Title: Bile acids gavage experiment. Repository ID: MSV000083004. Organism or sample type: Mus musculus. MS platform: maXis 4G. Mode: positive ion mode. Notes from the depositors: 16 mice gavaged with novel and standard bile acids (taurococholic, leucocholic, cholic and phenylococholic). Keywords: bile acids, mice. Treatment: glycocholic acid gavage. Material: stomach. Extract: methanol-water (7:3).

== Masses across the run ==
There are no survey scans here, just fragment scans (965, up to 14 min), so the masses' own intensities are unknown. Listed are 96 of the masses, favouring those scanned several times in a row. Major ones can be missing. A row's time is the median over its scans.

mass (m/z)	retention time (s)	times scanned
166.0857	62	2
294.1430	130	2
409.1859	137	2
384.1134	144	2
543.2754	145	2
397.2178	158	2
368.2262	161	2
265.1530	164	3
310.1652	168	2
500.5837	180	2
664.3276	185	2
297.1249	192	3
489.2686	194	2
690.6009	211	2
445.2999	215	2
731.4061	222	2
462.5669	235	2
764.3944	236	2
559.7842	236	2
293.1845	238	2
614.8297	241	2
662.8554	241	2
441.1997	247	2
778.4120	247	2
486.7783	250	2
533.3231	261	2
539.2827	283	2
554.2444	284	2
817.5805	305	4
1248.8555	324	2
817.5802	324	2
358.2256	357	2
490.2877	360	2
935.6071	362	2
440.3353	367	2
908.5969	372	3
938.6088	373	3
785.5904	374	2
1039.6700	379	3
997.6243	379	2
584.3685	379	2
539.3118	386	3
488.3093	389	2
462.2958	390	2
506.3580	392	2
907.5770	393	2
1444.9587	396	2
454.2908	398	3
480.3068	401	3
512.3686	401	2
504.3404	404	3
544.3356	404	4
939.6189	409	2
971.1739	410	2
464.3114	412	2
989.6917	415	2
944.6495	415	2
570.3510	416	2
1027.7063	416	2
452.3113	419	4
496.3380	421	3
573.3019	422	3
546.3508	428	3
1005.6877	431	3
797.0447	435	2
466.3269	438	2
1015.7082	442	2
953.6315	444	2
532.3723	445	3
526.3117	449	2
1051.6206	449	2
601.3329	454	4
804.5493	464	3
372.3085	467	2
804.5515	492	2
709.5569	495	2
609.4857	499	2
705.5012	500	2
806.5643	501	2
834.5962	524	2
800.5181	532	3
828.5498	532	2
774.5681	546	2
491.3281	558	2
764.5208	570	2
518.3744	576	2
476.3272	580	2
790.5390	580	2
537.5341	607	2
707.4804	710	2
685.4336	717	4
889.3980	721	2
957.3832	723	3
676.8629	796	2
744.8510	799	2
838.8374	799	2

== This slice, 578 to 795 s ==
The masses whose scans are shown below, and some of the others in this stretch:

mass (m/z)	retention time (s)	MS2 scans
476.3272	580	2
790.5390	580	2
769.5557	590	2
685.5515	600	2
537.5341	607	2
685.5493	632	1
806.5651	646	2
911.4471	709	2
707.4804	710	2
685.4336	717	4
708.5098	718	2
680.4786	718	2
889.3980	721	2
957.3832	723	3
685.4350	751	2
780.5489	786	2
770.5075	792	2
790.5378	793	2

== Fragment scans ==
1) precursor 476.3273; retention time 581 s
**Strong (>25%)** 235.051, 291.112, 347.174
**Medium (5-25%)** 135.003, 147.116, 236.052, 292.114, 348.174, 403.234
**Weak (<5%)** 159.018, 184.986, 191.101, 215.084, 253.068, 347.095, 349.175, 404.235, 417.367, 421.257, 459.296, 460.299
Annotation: Ion formula C28H47NO3P+; adduct and structure open. This scan alone may not settle the call.

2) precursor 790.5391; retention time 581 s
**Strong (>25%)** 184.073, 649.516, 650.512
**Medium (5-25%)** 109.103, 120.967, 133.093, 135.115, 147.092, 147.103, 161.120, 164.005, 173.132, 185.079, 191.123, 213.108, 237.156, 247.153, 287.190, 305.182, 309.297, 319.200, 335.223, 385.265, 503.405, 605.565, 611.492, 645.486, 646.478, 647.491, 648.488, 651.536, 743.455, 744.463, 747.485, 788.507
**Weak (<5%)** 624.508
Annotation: Tentative composition C45H77NO8P+.

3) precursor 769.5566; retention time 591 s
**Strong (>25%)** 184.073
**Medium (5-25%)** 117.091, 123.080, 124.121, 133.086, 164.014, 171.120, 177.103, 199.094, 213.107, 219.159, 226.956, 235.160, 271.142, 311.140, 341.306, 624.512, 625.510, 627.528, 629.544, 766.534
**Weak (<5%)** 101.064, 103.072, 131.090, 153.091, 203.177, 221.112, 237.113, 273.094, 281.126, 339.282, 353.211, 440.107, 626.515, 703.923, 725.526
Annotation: Tentative composition C43H79NO8P+. What was isolated is the M+1 isotope of that ion. (p = 0.59)

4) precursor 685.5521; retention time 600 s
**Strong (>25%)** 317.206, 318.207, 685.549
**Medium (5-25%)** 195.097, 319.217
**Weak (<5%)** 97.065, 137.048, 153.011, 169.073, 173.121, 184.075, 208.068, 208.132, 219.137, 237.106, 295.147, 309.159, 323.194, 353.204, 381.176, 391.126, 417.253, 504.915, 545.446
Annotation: Tentative composition C45H74NaO3+. This scan alone may not settle the call.

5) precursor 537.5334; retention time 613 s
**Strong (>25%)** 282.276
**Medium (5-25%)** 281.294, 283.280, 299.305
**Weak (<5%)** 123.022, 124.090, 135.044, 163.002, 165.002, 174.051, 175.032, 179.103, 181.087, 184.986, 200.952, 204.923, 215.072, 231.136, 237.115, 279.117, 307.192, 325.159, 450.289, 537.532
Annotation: Ion formula C34H69N2O2+; adduct and structure open. This scan alone may not settle the call. Much of the strong signal is not assigned to this ion.

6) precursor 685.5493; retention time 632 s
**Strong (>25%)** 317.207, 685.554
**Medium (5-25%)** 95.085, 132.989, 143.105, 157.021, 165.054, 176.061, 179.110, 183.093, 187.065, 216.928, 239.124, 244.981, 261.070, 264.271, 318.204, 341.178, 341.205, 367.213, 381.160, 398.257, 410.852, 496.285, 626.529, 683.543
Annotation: Tentative composition C45H74NaO3+. This scan alone may not settle the call.

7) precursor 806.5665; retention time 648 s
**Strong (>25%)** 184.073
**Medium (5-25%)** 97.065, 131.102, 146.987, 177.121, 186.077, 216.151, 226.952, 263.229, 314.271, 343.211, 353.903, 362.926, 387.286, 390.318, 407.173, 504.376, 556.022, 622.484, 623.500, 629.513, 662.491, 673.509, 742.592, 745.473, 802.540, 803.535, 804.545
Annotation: Likely the lipid PC 38:6 (C46H80NO8P, [M+H]+). (p = 0.76).
Annotated peaks:
97.065 C6H9O+
184.073 C5H15NO4P+
314.271 C18H36NO3+
390.318 C28H40N+
629.513 C40H69O5+
662.491 C39H69NO5P+

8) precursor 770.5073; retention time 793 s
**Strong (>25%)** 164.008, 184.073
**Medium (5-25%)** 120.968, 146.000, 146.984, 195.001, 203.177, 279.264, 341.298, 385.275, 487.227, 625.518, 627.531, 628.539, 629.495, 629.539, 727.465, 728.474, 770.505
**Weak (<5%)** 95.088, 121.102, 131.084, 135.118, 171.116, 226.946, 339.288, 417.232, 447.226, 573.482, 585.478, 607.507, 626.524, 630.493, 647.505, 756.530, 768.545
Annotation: Tentative composition C45H73NO7P+. This scan alone may not settle the call. (p = 0.77).
Annotated peaks:
120.968 C2H2O4P+
146.000 C4H5NO3P+
146.984 C4H4O4P+
184.073 C5H15NO4P+
487.227 C27H36O6P+
625.518 C41H69O4+
629.495 C43H65O3+
770.505 precursor

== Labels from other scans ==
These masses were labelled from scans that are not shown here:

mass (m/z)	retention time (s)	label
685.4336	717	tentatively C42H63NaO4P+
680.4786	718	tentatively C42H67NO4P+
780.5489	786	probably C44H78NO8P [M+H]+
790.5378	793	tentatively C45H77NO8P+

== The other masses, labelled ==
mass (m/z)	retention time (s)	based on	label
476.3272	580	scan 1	probably C28H47NO3P+
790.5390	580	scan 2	tentatively C45H77NO8P+
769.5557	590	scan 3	perhaps an isotope peak of C43H79NO8P+
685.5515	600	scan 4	tentatively C45H74NaO3+
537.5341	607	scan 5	probably C34H69N2O2+ (the spectrum may be mixed)
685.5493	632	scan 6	tentatively C45H74NaO3+
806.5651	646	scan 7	likely PC 38:6, C46H80NO8P [M+H]+
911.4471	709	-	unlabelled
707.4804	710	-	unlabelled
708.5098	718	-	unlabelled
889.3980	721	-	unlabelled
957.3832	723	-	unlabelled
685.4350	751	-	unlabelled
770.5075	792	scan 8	tentatively C45H73NO7P+